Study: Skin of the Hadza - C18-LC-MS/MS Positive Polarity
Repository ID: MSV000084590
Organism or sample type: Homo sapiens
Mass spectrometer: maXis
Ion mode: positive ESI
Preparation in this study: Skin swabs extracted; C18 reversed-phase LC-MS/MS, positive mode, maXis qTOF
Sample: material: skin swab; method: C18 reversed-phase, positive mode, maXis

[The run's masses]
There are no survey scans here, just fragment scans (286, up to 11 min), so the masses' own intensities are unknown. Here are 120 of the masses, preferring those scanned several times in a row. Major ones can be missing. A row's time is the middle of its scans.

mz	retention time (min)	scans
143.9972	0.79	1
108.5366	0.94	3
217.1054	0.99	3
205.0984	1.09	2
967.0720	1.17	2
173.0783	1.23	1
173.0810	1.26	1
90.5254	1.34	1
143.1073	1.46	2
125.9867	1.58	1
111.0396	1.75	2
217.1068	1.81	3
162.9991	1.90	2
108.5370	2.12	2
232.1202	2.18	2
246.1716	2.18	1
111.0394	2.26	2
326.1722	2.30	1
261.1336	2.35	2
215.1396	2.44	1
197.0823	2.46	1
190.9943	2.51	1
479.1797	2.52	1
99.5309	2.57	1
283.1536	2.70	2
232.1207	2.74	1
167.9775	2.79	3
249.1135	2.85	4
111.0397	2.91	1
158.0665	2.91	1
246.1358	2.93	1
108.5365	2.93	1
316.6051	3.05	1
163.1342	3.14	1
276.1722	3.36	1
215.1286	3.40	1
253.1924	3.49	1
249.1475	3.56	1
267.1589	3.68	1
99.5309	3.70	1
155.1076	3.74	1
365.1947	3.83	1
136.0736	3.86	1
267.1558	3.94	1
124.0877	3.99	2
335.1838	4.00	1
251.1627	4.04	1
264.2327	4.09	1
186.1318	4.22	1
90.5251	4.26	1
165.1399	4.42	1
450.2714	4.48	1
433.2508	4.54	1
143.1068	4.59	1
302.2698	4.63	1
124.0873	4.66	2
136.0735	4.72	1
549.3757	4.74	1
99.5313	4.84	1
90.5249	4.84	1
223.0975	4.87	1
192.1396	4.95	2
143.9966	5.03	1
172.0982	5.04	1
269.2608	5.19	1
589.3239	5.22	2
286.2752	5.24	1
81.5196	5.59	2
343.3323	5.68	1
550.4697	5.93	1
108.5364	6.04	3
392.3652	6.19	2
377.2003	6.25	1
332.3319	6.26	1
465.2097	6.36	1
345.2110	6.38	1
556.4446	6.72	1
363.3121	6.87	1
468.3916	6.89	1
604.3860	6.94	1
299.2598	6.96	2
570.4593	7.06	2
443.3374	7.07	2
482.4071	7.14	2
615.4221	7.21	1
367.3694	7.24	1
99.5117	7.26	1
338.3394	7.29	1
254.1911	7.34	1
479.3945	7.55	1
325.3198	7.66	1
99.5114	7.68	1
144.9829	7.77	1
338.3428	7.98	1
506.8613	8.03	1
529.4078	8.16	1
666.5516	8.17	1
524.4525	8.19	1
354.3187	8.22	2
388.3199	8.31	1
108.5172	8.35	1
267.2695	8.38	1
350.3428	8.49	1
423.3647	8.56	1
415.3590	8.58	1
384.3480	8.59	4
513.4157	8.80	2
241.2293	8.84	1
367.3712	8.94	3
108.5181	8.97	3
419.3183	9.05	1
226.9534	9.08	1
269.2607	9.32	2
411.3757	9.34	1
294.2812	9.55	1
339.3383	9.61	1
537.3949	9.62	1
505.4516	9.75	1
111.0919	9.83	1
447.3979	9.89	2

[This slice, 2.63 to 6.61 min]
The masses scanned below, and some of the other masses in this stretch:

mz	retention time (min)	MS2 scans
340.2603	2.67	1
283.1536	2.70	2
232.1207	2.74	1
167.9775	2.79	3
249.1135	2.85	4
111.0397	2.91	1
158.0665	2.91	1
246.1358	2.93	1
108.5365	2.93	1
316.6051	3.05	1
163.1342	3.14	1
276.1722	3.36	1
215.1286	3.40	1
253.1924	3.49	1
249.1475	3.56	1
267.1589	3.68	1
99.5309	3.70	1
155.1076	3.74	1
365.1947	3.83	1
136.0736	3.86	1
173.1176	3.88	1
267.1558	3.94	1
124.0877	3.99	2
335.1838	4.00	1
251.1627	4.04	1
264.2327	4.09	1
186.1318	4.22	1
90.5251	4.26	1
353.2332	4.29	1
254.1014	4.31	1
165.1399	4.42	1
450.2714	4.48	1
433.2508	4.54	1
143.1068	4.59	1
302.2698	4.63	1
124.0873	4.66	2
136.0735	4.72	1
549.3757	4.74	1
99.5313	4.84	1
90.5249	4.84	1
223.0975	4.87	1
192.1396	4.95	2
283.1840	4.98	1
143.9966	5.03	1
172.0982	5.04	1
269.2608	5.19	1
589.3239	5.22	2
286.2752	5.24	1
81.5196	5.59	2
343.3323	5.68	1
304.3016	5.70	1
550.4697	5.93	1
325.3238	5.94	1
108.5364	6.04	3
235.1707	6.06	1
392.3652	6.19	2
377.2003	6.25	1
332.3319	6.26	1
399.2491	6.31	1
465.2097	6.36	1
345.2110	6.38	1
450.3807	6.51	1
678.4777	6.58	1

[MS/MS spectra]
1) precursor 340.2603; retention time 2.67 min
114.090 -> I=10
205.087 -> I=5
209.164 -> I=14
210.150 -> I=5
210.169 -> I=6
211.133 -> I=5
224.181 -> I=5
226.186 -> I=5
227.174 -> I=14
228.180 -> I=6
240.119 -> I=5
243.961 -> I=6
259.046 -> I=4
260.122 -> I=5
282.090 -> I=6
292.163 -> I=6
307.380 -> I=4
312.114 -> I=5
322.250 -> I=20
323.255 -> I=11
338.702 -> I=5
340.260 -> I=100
Best ion formula, uncertain: C18H34N3O3+.

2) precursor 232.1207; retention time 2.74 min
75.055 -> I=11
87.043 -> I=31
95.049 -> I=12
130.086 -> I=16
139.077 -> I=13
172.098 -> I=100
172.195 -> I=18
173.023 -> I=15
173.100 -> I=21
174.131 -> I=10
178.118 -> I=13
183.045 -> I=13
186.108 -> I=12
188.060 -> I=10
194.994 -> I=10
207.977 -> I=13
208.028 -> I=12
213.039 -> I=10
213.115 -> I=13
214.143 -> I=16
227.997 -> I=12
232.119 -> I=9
Best ion formula, uncertain: C10H18NO5+. This scan alone may not settle the call.

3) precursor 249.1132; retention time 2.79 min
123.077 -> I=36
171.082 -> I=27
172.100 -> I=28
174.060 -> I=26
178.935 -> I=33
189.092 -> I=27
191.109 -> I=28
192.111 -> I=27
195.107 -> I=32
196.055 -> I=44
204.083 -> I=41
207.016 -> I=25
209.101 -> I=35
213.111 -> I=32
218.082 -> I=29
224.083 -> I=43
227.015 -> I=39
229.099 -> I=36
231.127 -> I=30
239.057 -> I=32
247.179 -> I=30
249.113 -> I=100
Best ion formula, uncertain: C14H17O4+. This scan alone may not settle the call. Much of the strong signal is not assigned to this ion.

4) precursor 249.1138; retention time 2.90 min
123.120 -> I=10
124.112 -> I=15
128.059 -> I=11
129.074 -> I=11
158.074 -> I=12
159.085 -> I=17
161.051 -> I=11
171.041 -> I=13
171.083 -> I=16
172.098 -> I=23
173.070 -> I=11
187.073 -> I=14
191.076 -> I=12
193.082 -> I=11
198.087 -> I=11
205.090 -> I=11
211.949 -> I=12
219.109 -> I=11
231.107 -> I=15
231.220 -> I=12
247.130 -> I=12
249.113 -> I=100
Best ion formula, uncertain: C14H17O4+. This scan alone may not settle the call. Much of the strong signal is not assigned to this ion.

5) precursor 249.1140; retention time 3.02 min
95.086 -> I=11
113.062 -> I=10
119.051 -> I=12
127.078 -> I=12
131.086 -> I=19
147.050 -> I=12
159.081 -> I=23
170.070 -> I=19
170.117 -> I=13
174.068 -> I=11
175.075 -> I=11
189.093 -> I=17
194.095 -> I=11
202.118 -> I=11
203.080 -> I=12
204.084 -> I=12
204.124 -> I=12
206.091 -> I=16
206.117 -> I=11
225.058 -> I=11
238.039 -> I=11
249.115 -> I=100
Best ion formula, uncertain: C14H17O4+.

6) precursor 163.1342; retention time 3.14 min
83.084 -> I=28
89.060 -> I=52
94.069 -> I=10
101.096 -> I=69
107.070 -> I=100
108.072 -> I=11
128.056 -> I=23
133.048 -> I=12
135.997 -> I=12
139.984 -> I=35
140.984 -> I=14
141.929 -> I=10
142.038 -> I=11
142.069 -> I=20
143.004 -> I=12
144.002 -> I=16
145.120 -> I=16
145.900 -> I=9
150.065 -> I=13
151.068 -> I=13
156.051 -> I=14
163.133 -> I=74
Best ion formula, uncertain: C8H19O3+.

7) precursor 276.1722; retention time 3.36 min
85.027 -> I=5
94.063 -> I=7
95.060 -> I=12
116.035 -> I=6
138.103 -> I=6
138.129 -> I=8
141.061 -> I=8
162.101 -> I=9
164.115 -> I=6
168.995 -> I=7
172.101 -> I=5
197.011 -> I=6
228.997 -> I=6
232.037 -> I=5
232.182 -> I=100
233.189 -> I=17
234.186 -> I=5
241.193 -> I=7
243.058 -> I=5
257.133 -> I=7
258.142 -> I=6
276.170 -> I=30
Best ion formula, uncertain: C15H22N3O2+. Estimated probability 0.54.
Peaks:
m/z 95.060 C5H7N2+
m/z 138.103 C7H12N3+
m/z 138.129 C9H16N+
m/z 232.182 C14H22N3+ loss of CO2
m/z 276.170 C15H22N3O2+ precursor

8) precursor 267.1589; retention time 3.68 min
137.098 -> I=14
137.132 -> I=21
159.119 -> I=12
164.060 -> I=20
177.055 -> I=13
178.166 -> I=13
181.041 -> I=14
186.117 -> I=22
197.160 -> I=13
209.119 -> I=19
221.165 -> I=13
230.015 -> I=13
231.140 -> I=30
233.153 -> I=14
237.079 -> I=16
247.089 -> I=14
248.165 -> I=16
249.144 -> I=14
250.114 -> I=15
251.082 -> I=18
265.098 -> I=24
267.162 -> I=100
Best ion formula, uncertain: C15H23O4+. Much of the strong signal is not assigned to this ion.

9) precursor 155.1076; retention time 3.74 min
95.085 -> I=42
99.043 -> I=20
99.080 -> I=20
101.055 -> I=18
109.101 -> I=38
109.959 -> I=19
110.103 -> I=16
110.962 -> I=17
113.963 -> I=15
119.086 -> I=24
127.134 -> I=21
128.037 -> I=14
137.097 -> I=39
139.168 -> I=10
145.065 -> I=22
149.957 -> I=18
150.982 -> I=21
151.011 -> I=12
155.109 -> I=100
Precursor loses H2O to 137.097, 2 H2O to 119.086, CH2O2 to 109.101. Candidate ion formulas, none certain: C9H15O2+ 0.84. Under C9H15O2+: fragment formulas: 137.097 C9H13O+, 119.086 C9H11+, 109.101 C8H13+, 99.080 C6H11O+, 99.043 C5H7O2+, 95.085 C7H11+. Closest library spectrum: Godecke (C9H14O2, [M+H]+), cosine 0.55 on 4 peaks; too weak to name it.

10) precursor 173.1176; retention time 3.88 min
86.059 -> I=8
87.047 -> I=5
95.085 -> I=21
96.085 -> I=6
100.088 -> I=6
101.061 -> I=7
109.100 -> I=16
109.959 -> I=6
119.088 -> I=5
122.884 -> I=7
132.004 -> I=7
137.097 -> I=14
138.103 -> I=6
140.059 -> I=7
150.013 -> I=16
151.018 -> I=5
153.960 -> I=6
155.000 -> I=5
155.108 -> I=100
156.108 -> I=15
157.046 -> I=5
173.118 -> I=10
Best ion formula, uncertain: C9H17O3+. Another ion of the same compound would help confirm this. Estimated probability 0.83.
Peaks:
m/z 95.085 C7H11+ loss of C2H6O3
m/z 101.061 C5H9O2+ loss of C4H8O
m/z 137.097 C9H13O+ loss of 2 H2O
m/z 155.108 C9H15O2+ loss of H2O
m/z 173.118 C9H17O3+ precursor

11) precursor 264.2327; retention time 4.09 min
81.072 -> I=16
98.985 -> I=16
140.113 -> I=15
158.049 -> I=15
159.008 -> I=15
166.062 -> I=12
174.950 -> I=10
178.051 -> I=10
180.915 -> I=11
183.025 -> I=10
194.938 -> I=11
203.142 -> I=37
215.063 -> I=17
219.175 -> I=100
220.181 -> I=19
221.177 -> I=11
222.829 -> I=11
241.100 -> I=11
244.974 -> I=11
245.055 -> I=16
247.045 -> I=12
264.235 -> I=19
C17H30NO+; most likely C17H29NO as [M+H]+. No structure assigned. Much of the strong signal is not assigned to this ion.

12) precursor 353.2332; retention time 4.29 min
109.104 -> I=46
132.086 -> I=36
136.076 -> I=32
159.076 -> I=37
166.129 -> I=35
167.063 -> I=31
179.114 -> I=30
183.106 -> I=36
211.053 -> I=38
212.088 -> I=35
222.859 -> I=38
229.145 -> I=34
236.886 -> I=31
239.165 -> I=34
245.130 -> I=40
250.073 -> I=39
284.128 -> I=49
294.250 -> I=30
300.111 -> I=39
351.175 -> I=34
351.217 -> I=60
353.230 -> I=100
Best ion formula, uncertain: C20H33O5+. Much of the strong signal is not assigned to this ion.

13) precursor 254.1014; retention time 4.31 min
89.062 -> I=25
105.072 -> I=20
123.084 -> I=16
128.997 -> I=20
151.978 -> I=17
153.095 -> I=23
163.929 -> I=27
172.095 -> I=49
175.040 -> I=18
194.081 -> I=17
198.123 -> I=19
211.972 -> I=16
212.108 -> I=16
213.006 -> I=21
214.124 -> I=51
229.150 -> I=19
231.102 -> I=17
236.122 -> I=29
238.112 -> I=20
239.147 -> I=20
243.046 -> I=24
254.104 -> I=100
Precursor loses C2H4O2 to 194.081.

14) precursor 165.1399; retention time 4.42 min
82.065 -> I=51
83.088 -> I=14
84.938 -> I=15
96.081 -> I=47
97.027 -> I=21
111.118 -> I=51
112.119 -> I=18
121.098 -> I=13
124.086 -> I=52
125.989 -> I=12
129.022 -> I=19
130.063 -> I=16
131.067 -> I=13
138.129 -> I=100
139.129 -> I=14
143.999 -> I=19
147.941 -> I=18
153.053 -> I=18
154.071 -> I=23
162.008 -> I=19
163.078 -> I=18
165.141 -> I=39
Best ion formula, uncertain: C10H17N2+. Much of the strong signal is not assigned to this ion.

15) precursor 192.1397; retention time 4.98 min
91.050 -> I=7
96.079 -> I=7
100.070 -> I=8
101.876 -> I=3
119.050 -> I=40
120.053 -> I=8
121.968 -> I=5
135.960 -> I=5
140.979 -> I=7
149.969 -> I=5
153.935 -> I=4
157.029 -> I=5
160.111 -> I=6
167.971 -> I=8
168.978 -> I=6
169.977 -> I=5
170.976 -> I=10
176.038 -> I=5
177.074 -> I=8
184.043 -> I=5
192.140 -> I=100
Best ion formula, uncertain: C12H18NO+.

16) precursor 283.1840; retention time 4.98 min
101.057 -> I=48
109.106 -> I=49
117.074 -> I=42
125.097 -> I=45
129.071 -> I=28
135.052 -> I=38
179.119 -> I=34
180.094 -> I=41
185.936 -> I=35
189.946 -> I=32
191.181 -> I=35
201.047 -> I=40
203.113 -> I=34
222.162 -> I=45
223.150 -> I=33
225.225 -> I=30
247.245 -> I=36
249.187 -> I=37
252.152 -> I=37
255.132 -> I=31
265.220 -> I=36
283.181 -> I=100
Fragments with one fitting formula: 129.071 C10H9+, 125.097 C8H13O+.

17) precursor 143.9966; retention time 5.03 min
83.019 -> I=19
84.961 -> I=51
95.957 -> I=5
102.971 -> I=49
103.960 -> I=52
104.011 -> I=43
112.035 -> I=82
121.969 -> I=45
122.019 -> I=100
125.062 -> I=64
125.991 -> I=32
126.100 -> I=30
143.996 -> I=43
Likely inorganic or metal-containing ion. This scan alone may not settle the call. Estimated probability 0.54.

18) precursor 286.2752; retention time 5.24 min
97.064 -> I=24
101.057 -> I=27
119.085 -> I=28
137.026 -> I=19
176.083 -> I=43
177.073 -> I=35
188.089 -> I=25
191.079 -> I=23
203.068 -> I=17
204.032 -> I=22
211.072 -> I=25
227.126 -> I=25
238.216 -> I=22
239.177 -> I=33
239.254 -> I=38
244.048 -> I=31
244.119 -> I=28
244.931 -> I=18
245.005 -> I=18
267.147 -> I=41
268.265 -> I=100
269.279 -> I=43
Best ion formula, uncertain: C17H36NO2+. Much of the strong signal is not assigned to this ion.

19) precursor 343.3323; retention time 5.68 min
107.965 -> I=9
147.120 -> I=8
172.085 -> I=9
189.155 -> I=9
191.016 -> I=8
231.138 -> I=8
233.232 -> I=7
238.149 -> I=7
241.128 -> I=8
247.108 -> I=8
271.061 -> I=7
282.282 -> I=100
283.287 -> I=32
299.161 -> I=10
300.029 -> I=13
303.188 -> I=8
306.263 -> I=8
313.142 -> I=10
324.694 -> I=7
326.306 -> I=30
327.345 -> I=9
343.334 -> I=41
C20H43N2O2+; most likely C20H42N2O2 as [M+H]+. No structure assigned. Estimated probability 0.72.
Peaks:
m/z 282.282 C18H36NO+ loss of C2H7NO
m/z 326.306 C20H40NO2+ loss of NH3
m/z 343.334 C20H43N2O2+ precursor
Chance of each structure for C20H42N2O2 [M+H]+:
N-[2-(2-hydroxyethylamino)ethyl]hexadecanamide, CCCCCCCCCCCCCCCC(=O)NCCNCCO: 0.20
N-(2-aminoethyl)-12-hydroxyoctadecanamide, CCCCCCC(O)CCCCCCCCCCC(=O)NCCN: 0.04
none of these: 0.76

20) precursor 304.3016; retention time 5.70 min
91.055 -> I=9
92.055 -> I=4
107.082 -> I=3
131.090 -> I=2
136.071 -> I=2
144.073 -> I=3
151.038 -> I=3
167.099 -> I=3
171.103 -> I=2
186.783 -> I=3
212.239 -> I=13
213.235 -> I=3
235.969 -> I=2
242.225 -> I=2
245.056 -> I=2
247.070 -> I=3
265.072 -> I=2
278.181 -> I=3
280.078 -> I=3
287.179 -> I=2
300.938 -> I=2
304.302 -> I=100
[M]+ of C21H38N; a weak lead is Benzododecinium, CCCCCCCCCCCC[N+](C)(C)Cc1ccccc1 or something close to it.

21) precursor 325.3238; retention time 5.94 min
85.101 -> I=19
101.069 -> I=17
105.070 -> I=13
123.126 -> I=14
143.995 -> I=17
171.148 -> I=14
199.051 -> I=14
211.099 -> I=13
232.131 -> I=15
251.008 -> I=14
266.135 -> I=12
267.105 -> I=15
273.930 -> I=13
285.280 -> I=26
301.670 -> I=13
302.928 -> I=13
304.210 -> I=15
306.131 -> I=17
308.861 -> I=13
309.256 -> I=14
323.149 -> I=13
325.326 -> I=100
Fragments with one fitting formula: 85.101 C6H13+.

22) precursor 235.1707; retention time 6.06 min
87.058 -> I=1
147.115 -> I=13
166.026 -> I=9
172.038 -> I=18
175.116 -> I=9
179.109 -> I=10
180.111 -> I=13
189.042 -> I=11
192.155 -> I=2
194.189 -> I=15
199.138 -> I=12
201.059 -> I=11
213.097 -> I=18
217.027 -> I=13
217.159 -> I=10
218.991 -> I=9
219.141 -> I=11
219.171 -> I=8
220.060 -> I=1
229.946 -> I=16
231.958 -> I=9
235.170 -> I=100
Precursor loses H2O to 217.159, C4H8 to 179.109.

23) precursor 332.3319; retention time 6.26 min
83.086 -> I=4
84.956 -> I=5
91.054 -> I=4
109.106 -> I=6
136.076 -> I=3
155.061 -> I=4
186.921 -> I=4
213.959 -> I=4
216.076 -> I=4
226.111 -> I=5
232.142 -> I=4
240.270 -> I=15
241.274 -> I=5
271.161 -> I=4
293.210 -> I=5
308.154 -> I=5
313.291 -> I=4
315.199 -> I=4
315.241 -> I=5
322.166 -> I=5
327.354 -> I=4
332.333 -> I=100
[M]+ of C23H42N; a weak lead is Benzyl-dimethyl-tetradecylammonium, CCCCCCCCCCCCCC[N+](C)(C)Cc1ccccc1 or something close to it.

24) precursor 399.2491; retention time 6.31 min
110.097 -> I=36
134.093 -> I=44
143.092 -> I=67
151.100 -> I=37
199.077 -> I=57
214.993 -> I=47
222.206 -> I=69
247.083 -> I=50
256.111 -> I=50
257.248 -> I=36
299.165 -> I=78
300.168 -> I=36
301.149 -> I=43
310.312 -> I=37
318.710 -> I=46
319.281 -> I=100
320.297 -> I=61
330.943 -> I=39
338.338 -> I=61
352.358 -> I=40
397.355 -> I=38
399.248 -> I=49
Precursor loses HPO3 to 319.281. Fragments with one fitting formula: 110.097 C7H12N+.

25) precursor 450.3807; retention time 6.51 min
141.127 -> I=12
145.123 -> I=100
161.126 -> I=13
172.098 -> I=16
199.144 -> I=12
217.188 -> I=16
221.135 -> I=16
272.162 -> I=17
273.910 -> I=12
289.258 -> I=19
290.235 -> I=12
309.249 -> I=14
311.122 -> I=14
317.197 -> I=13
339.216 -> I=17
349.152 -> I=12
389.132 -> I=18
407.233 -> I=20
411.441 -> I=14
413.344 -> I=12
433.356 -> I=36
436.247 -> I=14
Precursor loses NH3 to 433.356. Candidate ion formulas, none certain: C24H52NO6+ 0.12.

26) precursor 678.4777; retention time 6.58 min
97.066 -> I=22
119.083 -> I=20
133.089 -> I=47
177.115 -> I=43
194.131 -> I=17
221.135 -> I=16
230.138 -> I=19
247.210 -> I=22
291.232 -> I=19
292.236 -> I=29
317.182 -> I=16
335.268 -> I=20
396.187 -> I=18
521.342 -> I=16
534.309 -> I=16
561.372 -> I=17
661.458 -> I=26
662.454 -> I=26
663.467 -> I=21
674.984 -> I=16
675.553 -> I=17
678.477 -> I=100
Best ion formula, uncertain: C35H68NO11+.

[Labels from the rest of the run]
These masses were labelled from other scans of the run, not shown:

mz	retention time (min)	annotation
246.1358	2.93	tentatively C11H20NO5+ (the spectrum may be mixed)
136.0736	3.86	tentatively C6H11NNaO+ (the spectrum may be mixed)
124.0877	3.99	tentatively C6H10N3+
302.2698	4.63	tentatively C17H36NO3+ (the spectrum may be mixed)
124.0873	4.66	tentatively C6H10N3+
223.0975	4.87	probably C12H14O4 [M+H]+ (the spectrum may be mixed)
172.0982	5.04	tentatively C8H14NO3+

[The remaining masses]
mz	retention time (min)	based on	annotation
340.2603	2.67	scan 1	tentatively C18H34N3O3+
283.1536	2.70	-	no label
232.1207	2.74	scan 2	tentatively C10H18NO5+
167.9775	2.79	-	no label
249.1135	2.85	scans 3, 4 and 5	tentatively C14H17O4+ (the spectrum may be mixed)
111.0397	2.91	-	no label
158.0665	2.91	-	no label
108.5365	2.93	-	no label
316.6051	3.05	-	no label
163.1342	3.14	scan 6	tentatively C8H19O3+
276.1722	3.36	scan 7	tentatively C15H22N3O2+
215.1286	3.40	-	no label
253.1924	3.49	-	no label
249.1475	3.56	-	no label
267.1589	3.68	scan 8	tentatively C15H23O4+ (the spectrum may be mixed)
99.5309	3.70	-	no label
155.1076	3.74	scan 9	no label
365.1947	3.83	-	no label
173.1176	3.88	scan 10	tentatively C9H17O3+
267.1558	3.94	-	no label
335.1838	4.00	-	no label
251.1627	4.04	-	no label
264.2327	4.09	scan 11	probably C17H29NO [M+H]+ (the spectrum may be mixed)
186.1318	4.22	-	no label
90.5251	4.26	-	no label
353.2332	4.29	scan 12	tentatively C20H33O5+ (the spectrum may be mixed)
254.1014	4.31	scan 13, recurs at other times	no label (perhaps background, or a peak's tail)
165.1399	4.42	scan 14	tentatively C10H17N2+ (the spectrum may be mixed)
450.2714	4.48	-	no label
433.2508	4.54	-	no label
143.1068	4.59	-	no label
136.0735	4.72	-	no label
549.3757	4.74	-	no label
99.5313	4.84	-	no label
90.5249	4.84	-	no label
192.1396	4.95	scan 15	tentatively C12H18NO+
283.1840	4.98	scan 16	no label
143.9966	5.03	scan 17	probably an inorganic or metal-containing ion
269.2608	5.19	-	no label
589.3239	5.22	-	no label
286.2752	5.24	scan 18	tentatively C17H36NO2+ (the spectrum may be mixed)
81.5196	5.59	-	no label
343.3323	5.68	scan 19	probably C20H42N2O2 [M+H]+
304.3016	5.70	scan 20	tentatively Benzododecinium or an isomer, C21H38N [M]+, usually a lab contaminant
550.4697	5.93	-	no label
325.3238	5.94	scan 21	no label
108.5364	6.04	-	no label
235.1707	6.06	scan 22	no label
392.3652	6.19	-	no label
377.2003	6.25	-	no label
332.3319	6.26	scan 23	tentatively Benzyl-dimethyl-tetradecylammonium or an isomer, C23H42N [M]+, usually a lab contaminant
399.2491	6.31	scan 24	no label
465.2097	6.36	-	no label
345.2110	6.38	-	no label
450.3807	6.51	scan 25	no label
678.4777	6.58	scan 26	tentatively C35H68NO11+